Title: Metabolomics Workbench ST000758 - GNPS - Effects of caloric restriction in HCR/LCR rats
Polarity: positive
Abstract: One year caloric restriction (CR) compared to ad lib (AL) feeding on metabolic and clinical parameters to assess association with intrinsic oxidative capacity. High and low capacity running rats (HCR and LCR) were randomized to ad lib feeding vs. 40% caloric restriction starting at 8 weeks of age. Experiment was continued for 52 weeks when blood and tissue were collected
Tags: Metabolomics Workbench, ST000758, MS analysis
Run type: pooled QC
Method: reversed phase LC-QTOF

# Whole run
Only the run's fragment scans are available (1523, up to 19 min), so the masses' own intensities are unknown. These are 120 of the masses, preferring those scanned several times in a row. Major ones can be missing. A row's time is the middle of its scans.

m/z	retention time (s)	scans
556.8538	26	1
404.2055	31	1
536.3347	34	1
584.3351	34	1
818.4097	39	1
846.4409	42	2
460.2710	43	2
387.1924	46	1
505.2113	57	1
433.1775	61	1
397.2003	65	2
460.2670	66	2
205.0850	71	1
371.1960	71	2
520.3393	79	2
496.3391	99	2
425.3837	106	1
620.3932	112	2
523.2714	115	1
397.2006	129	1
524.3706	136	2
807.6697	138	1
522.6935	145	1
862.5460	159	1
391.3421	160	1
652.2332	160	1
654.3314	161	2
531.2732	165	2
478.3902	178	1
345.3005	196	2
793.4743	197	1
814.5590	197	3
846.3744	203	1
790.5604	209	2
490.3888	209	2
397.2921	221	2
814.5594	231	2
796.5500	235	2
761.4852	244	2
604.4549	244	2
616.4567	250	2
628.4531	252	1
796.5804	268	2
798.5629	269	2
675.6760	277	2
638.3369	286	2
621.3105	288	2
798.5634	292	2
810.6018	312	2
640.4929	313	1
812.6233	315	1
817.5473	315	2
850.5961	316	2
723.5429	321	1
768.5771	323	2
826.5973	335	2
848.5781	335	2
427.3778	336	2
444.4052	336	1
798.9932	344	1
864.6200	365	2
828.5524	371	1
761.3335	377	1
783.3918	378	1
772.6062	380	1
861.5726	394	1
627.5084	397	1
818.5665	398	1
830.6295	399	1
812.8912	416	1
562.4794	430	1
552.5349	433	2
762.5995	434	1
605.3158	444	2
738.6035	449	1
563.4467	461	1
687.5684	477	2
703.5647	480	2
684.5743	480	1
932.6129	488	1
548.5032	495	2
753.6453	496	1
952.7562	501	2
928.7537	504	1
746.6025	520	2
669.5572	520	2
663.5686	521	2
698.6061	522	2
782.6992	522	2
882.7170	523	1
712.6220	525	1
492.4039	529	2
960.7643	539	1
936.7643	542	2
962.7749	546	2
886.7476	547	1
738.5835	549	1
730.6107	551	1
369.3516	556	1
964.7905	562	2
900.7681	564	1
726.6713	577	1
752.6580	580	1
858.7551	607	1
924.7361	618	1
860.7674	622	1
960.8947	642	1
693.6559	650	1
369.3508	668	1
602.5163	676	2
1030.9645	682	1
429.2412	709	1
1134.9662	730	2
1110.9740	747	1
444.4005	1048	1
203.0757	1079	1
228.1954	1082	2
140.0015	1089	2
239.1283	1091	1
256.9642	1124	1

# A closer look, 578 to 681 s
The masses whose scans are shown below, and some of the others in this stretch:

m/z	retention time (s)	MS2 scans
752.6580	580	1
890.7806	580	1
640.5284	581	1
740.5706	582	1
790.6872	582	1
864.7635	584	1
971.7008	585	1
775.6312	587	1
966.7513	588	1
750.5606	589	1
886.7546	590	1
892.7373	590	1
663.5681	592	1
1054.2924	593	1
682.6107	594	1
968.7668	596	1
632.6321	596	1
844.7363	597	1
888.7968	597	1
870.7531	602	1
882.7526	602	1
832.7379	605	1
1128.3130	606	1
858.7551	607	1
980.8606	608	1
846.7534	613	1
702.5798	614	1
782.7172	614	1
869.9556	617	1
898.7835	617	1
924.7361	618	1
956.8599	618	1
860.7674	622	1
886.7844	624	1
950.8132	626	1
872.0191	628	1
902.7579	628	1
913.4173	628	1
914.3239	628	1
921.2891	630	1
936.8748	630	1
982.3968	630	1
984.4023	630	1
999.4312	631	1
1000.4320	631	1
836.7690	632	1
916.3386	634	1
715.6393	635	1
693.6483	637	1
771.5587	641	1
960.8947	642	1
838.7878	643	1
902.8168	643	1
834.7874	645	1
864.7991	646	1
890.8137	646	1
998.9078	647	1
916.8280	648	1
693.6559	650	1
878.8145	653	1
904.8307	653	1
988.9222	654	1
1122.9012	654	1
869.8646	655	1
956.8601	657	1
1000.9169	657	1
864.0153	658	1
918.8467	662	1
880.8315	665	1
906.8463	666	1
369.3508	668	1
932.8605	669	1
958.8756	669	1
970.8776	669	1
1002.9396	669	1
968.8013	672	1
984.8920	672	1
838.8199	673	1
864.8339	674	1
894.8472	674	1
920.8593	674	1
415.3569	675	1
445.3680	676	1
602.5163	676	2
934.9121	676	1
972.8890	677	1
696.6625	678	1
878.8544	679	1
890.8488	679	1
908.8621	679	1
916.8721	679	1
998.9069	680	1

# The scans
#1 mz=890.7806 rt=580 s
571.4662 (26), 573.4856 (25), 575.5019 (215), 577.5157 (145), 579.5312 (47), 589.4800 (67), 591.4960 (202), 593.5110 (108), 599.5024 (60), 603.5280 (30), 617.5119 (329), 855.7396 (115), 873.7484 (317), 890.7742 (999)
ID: Ion formula probably C55H104NO7+.
Peak formulas, by exact mass:
  573.4856 C37H65O4+
  575.5019 C37H67O4+
  577.5157 C37H69O4+
  579.5312 C37H71O4+
  589.4800 C37H65O5+
  591.4960 C37H67O5+
  593.5110 C37H69O5+
  617.5119 C39H69O5+
  855.7396 C55H99O6+
  890.7742 C55H104NO7+ (precursor)

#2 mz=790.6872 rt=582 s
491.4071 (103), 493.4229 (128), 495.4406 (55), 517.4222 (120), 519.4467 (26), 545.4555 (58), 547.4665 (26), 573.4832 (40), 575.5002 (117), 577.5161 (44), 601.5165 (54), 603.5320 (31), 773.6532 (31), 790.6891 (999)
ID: The ion is C49H92NO6+. Confidence 1.00. Likely class: Glycerolipids.
Peak formulas, by exact mass:
  491.4071 C31H55O4+
  493.4229 C31H57O4+
  495.4406 C31H59O4+
  517.4222 C33H57O4+
  545.4555 C35H61O4+
  575.5002 C37H67O4+
  577.5161 C37H69O4+
  601.5165 C39H69O4+
  603.5320 C39H71O4+
  790.6891 C49H92NO6+ (precursor)

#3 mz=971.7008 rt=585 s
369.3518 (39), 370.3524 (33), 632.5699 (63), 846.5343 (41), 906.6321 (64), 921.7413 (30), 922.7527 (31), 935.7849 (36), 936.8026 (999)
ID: The ion is C63H96NaO6+. This ion alone may not settle the call.

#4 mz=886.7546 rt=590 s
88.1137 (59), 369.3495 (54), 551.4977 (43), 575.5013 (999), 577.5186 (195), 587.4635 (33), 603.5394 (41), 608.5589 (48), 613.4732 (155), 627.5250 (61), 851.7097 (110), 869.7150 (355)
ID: Ion formula probably C55H100NO7+.
Peak formulas, by exact mass:
  369.3495 C27H45+
  575.5013 C37H67O4+
  577.5186 C37H69O4+
  603.5394 C39H71O4+
  608.5589 C38H74NO4+
  613.4732 C38H63NO5+•
  851.7097 C55H95O6+

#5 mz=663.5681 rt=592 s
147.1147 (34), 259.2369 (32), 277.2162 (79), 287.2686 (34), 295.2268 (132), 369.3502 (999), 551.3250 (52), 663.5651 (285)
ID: The ion is C45H75O3+. This ion alone may not settle the call. Confidence 0.93.
Peak formulas, by exact mass:
  277.2162 C18H29O2+
  295.2268 C18H31O3+
  369.3502 C27H45+
  663.5651 C45H75O3+ (precursor)

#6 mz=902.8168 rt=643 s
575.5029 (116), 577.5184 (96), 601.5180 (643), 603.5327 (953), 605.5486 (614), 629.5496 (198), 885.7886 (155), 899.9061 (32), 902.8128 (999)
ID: Level 3: TG 54:3 | C57H104O6 | [M+NH4]+. Only the total of carbons and double bonds is known.
Peak formulas, by exact mass:
  575.5029 C37H67O4+
  577.5184 C37H69O4+
  601.5180 C39H69O4+
  603.5327 C39H71O4+
  605.5486 C39H73O4+
  629.5496 C41H73O4+
  885.7886 C57H105O6+
  902.8128 C57H108NO6+ (precursor)

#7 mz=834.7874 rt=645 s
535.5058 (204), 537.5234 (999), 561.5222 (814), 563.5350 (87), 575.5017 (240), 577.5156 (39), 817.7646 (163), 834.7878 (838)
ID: Ion C53H104NO5+, likely [M+NH4]+ of C53H100O5; structure open. Confidence 1.00. Likely class: Glycerolipids.
Peak formulas, by exact mass:
  535.5058 C35H67O3+
  537.5234 C35H69O3+
  561.5222 C37H69O3+
  817.7646 C53H101O5+
  834.7878 C53H104NO5+ (precursor)

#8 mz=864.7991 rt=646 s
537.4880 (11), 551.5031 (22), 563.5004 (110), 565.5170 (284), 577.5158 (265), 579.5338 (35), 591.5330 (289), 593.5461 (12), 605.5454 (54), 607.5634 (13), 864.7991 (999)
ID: triacylglycerol; TG 51:1; C54H102O6; [M+NH4]+. Sum composition; the individual chains are not resolved.
Peak formulas, by exact mass:
  551.5031 C35H67O4+
  563.5004 C36H67O4+
  565.5170 C36H69O4+
  577.5158 C37H69O4+
  579.5338 C37H71O4+
  591.5330 C38H71O4+
  607.5634 C39H75O4+
  864.7991 C54H106NO6+ (precursor)

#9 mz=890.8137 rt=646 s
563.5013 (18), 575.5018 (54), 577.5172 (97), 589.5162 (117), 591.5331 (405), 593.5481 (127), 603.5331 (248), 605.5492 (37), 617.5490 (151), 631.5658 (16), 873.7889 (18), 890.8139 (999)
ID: Level 3: TG 53:2 | C56H104O6 | [M+NH4]+.
Peak formulas, by exact mass:
  563.5013 C36H67O4+
  575.5018 C37H67O4+
  577.5172 C37H69O4+
  589.5162 C38H69O4+
  591.5331 C38H71O4+
  593.5481 C38H73O4+
  603.5331 C39H71O4+
  605.5492 C39H73O4+
  617.5490 C40H73O4+
  873.7889 C56H105O6+
  890.8139 C56H108NO6+ (precursor)

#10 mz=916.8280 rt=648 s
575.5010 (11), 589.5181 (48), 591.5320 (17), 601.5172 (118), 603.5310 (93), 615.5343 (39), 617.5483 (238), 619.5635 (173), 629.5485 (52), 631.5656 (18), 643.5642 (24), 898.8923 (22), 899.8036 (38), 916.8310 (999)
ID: Level 3: TG 55:3 | C58H106O6 | [M+NH4]+. Sum composition; the individual chains are not resolved.
Peak formulas, by exact mass:
  575.5010 C37H67O4+
  589.5181 C38H69O4+
  591.5320 C38H71O4+
  601.5172 C39H69O4+
  603.5310 C39H71O4+
  615.5343 C40H71O4+
  617.5483 C40H73O4+
  619.5635 C40H75O4+
  629.5485 C41H73O4+
  631.5656 C41H75O4+
  643.5642 C42H75O4+
  899.8036 C58H107O6+
  916.8310 C58H110NO6+ (precursor)

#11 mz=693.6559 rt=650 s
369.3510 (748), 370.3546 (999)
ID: Ion formula probably C48H85O2+.

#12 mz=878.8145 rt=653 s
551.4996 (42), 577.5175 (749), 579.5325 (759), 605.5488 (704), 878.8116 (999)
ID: Level 3: TG 52:1 | C55H104O6 | [M+NH4]+.
Peak formulas, by exact mass:
  577.5175 C37H69O4+
  579.5325 C37H71O4+
  605.5488 C39H73O4+
  878.8116 C55H108NO6+ (precursor)

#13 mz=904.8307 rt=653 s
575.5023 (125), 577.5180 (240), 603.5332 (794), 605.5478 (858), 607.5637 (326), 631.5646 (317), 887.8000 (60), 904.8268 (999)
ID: triacylglycerol; TG 54:2; C57H106O6; [M+NH4]+.
Peak formulas, by exact mass:
  575.5023 C37H67O4+
  577.5180 C37H69O4+
  603.5332 C39H71O4+
  605.5478 C39H73O4+
  607.5637 C39H75O4+
  631.5646 C41H75O4+
  904.8268 C57H110NO6+ (precursor)

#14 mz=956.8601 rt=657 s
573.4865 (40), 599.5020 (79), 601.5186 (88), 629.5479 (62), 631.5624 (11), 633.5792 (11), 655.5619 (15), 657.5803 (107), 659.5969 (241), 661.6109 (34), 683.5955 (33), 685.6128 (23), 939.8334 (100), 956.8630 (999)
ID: [M+NH4]+ of TG 58:4, C61H110O6 (rule-based lipid annotation).
Peak formulas, by exact mass:
  573.4865 C37H65O4+
  599.5020 C39H67O4+
  601.5186 C39H69O4+
  629.5479 C41H73O4+
  631.5624 C41H75O4+
  633.5792 C41H77O4+
  655.5619 C43H75O4+
  657.5803 C43H77O4+
  659.5969 C43H79O4+
  661.6109 C43H81O4+
  683.5955 C45H79O4+
  685.6128 C45H81O4+
  939.8334 C61H111O6+
  956.8630 C61H114NO6+ (precursor)

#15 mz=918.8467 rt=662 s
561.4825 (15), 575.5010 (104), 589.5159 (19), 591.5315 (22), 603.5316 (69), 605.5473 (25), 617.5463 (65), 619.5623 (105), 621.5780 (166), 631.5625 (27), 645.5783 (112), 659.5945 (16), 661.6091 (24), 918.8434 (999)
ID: Level 3: TG 55:2 | C58H108O6 | [M+NH4]+. Sum composition; the individual chains are not resolved.
Peak formulas, by exact mass:
  575.5010 C37H67O4+
  589.5159 C38H69O4+
  591.5315 C38H71O4+
  603.5316 C39H71O4+
  605.5473 C39H73O4+
  617.5463 C40H73O4+
  619.5623 C40H75O4+
  621.5780 C40H77O4+
  631.5625 C41H75O4+
  645.5783 C42H77O4+
  659.5945 C43H79O4+
  661.6091 C43H81O4+
  918.8434 C58H112NO6+ (precursor)

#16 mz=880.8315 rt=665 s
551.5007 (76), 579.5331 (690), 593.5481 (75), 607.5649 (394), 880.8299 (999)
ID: Level 3: TG 52:0 | C55H106O6 | [M+NH4]+.
Peak formulas, by exact mass:
  551.5007 C35H67O4+
  579.5331 C37H71O4+
  593.5481 C38H73O4+
  607.5649 C39H75O4+
  880.8299 C55H110NO6+ (precursor)

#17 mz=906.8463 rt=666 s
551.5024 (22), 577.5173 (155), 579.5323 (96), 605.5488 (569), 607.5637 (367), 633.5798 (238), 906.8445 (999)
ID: Lipid: TG 54:1 (C57H108O6, [M+NH4]+).
Peak formulas, by exact mass:
  577.5173 C37H69O4+
  579.5323 C37H71O4+
  605.5488 C39H73O4+
  607.5637 C39H75O4+
  633.5798 C41H77O4+
  906.8445 C57H112NO6+ (precursor)

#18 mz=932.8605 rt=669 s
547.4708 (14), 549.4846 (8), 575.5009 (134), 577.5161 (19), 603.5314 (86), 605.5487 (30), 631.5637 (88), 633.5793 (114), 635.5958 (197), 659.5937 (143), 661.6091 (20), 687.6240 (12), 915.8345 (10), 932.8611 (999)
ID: Lipid: TG 56:2 (C59H110O6, [M+NH4]+).
Peak formulas, by exact mass:
  547.4708 C35H63O4+
  549.4846 C35H65O4+
  575.5009 C37H67O4+
  577.5161 C37H69O4+
  603.5314 C39H71O4+
  605.5487 C39H73O4+
  631.5637 C41H75O4+
  633.5793 C41H77O4+
  635.5958 C41H79O4+
  659.5937 C43H79O4+
  661.6091 C43H81O4+
  915.8345 C59H111O6+
  932.8611 C59H114NO6+ (precursor)

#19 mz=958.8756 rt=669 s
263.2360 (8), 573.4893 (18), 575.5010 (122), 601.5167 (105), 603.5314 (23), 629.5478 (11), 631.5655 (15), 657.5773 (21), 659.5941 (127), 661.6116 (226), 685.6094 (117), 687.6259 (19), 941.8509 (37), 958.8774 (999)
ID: triacylglycerol; TG 58:3; C61H112O6; [M+NH4]+.
Peak formulas, by exact mass:
  573.4893 C37H65O4+
  575.5010 C37H67O4+
  601.5167 C39H69O4+
  603.5314 C39H71O4+
  629.5478 C41H73O4+
  631.5655 C41H75O4+
  657.5773 C43H77O4+
  659.5941 C43H79O4+
  661.6116 C43H81O4+
  685.6094 C45H81O4+
  687.6259 C45H83O4+
  941.8509 C61H113O6+
  958.8774 C61H116NO6+ (precursor)

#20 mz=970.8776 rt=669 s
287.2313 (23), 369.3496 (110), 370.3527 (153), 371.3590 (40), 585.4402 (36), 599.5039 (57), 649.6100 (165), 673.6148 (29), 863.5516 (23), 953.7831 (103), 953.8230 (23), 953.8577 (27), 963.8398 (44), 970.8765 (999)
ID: triacylglycerol; TG 59:4; C62H112O6; [M+NH4]+.
Peak formulas, by exact mass:
  369.3496 C27H45+
  599.5039 C39H67O4+
  649.6100 C42H81O4+
  673.6148 C44H81O4+
  953.8577 C62H113O6+
  970.8765 C62H116NO6+ (precursor)

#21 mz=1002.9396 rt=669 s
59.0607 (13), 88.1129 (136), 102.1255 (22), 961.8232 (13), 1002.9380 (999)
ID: Ion formula probably C64H124NO6+. Confidence 0.78.

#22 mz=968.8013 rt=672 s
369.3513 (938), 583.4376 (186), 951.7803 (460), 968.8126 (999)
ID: Ion formula probably C64H106NO5+. Confidence 0.56.
Peak formulas, by exact mass:
  369.3513 C27H45+
  583.4376 C37H59O5+
  951.7803 C64H103O5+
  968.8126 C64H106NO5+ (precursor)

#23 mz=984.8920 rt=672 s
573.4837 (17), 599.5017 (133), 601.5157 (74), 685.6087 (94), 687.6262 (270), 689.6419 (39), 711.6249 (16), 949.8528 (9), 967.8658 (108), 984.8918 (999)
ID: [M+NH4]+ of TG 60:4, C63H114O6 (rule-based lipid annotation).
Peak formulas, by exact mass:
  599.5017 C39H67O4+
  601.5157 C39H69O4+
  685.6087 C45H81O4+
  687.6262 C45H83O4+
  689.6419 C45H85O4+
  711.6249 C47H83O4+
  967.8658 C63H115O6+
  984.8918 C63H118NO6+ (precursor)

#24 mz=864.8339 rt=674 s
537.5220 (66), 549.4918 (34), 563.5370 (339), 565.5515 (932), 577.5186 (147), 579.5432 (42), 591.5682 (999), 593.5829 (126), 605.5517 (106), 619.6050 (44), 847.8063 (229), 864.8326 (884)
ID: Ion formula probably C55H110NO5+.
Peak formulas, by exact mass:
  537.5220 C35H69O3+
  563.5370 C37H71O3+
  591.5682 C39H75O3+
  593.5829 C39H77O3+
  619.6050 C41H79O3+
  847.8063 C55H107O5+
  864.8326 C55H110NO5+ (precursor)

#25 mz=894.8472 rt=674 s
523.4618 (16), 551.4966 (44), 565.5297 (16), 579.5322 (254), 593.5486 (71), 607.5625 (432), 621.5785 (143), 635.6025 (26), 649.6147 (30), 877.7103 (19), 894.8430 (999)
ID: Level 3: TG 53:0 | C56H108O6 | [M+NH4]+. Only the total of carbons and double bonds is known.
Peak formulas, by exact mass:
  579.5322 C37H71O4+
  593.5486 C38H73O4+
  607.5625 C39H75O4+
  621.5785 C40H77O4+
  635.6025 C41H79O4+
  649.6147 C42H81O4+
  894.8430 C56H112NO6+ (precursor)

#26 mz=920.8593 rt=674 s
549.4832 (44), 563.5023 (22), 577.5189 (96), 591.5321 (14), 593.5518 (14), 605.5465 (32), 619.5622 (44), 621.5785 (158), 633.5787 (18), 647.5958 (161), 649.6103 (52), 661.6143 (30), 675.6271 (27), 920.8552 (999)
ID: Level 3: TG 55:1 | C58H110O6 | [M+NH4]+.
Peak formulas, by exact mass:
  563.5023 C36H67O4+
  577.5189 C37H69O4+
  591.5321 C38H71O4+
  593.5518 C38H73O4+
  605.5465 C39H73O4+
  619.5622 C40H75O4+
  621.5785 C40H77O4+
  633.5787 C41H77O4+
  647.5958 C42H79O4+
  649.6103 C42H81O4+
  661.6143 C43H81O4+
  675.6271 C44H83O4+
  920.8552 C58H114NO6+ (precursor)

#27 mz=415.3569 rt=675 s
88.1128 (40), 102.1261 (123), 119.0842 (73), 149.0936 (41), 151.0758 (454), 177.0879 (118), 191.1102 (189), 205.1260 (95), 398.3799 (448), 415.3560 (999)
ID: The ion is C28H47O2+. A better scan would help confirm this.

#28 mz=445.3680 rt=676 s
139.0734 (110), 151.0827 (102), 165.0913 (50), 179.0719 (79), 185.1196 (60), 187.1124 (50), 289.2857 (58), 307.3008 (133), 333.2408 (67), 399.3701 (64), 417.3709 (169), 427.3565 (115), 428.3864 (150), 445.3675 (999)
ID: The ion is C29H49O3+. A better scan would help confirm this.

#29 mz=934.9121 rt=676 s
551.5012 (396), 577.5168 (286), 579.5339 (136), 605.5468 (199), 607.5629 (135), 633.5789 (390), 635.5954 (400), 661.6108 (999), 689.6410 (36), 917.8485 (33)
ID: Ion formula probably C60H120NO5+.

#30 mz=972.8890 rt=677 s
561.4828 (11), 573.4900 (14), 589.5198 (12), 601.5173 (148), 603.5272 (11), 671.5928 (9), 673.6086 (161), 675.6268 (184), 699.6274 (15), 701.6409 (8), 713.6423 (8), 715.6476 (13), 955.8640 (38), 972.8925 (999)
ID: triacylglycerol; TG 59:3; C62H114O6; [M+NH4]+.
Peak formulas, by exact mass:
  573.4900 C37H65O4+
  589.5198 C38H69O4+
  601.5173 C39H69O4+
  673.6086 C44H81O4+
  675.6268 C44H83O4+
  699.6274 C46H83O4+
  701.6409 C46H85O4+
  713.6423 C47H85O4+
  955.8640 C62H115O6+
  972.8925 C62H118NO6+ (precursor)

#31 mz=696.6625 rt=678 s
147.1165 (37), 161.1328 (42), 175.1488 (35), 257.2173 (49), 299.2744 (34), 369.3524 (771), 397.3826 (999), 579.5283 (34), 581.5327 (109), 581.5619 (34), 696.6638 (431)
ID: cholesteryl ester; CE 20:1; C47H82O2; [M+NH4]+.
Peak formulas, by exact mass:
  161.1328 C12H17+
  369.3524 C27H45+
  397.3826 C29H49+
  581.5327 C40H69O2+
  696.6638 C47H86NO2+ (precursor)

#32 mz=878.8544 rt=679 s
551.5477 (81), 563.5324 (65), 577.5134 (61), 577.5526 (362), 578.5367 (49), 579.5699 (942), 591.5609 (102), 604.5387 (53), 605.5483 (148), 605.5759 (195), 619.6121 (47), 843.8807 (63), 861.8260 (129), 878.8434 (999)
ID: The ion is C56H112NO5+. Confidence 0.91. Likely class: Glycerolipids. A better scan would help confirm this.
Peak formulas, by exact mass:
  577.5526 C38H73O3+
  579.5699 C38H75O3+
  861.8260 C56H109O5+

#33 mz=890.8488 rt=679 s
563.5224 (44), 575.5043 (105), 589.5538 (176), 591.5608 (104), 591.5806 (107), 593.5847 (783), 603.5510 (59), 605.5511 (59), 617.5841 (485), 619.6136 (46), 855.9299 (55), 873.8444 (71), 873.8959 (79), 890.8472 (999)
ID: Ion formula probably C57H112NO5+.
Peak formulas, by exact mass:
  589.5538 C39H73O3+
  593.5847 C39H77O3+
  605.5511 C39H73O4+
  617.5841 C41H77O3+
  890.8472 C57H112NO5+ (precursor)

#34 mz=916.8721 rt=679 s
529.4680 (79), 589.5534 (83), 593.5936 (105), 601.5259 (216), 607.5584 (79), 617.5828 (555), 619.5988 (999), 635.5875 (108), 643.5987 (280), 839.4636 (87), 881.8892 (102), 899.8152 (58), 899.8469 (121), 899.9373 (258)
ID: Ion formula probably C59H114NO5+.
Peak formulas, by exact mass:
  589.5534 C39H73O3+
  617.5828 C41H77O3+
  619.5988 C41H79O3+
  643.5987 C43H79O3+
  899.8469 C59H111O5+

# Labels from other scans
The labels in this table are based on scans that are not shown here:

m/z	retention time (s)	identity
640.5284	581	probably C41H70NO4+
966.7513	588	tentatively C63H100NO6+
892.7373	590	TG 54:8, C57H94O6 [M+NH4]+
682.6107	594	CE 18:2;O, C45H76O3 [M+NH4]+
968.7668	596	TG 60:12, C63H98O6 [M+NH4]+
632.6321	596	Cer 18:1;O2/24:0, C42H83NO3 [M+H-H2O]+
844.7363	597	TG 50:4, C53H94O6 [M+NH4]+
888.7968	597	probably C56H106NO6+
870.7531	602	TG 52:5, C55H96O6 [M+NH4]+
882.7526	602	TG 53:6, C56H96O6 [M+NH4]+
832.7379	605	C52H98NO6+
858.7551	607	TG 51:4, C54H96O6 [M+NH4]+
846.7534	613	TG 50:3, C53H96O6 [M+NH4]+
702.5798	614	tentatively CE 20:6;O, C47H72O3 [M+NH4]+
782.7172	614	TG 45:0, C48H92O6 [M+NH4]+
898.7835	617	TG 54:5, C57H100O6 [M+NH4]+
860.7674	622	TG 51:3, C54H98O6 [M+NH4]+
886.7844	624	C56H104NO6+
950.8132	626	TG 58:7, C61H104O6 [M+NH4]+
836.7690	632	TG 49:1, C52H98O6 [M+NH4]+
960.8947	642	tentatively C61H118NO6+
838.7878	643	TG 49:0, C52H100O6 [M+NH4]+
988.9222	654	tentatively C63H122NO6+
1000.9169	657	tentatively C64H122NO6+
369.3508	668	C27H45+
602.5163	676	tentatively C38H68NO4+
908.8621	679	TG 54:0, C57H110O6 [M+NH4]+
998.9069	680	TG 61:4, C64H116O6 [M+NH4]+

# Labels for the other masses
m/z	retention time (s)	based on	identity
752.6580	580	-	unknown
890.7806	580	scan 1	tentatively C55H104NO7+
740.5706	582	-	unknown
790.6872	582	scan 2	C49H92NO6+
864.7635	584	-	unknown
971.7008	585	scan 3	probably C63H96NaO6+
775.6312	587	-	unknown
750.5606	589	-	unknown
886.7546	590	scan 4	tentatively C55H100NO7+
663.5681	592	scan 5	probably C45H75O3+
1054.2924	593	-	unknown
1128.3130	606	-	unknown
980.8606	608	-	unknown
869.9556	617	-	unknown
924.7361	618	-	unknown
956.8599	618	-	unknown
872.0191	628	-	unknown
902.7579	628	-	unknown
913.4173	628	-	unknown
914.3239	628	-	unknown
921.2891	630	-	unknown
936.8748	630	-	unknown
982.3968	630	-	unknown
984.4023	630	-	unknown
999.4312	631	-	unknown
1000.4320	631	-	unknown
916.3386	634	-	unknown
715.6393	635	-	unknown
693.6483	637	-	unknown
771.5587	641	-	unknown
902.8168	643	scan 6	TG 54:3, C57H104O6 [M+NH4]+
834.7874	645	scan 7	probably C53H100O5 [M+NH4]+
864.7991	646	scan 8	TG 51:1, C54H102O6 [M+NH4]+
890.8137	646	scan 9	TG 53:2, C56H104O6 [M+NH4]+
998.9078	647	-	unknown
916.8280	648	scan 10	TG 55:3, C58H106O6 [M+NH4]+
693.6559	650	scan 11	tentatively C48H85O2+
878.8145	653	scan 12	TG 52:1, C55H104O6 [M+NH4]+
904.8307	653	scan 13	TG 54:2, C57H106O6 [M+NH4]+
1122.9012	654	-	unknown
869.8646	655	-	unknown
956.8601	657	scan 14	TG 58:4, C61H110O6 [M+NH4]+
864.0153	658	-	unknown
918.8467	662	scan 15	TG 55:2, C58H108O6 [M+NH4]+
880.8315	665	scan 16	TG 52:0, C55H106O6 [M+NH4]+
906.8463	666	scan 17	TG 54:1, C57H108O6 [M+NH4]+
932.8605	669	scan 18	TG 56:2, C59H110O6 [M+NH4]+
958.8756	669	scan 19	TG 58:3, C61H112O6 [M+NH4]+
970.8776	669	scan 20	TG 59:4, C62H112O6 [M+NH4]+
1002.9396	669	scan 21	tentatively C64H124NO6+
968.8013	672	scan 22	tentatively C64H106NO5+
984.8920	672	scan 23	TG 60:4, C63H114O6 [M+NH4]+
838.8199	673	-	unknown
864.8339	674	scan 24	tentatively C55H110NO5+
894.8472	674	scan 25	TG 53:0, C56H108O6 [M+NH4]+
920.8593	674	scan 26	TG 55:1, C58H110O6 [M+NH4]+
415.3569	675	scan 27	probably C28H47O2+
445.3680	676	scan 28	probably C29H49O3+
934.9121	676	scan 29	tentatively C60H120NO5+
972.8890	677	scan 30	TG 59:3, C62H114O6 [M+NH4]+
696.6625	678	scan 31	CE 20:1, C47H82O2 [M+NH4]+
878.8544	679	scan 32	probably C56H112NO5+
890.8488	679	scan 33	tentatively C57H112NO5+
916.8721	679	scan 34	tentatively C59H114NO5+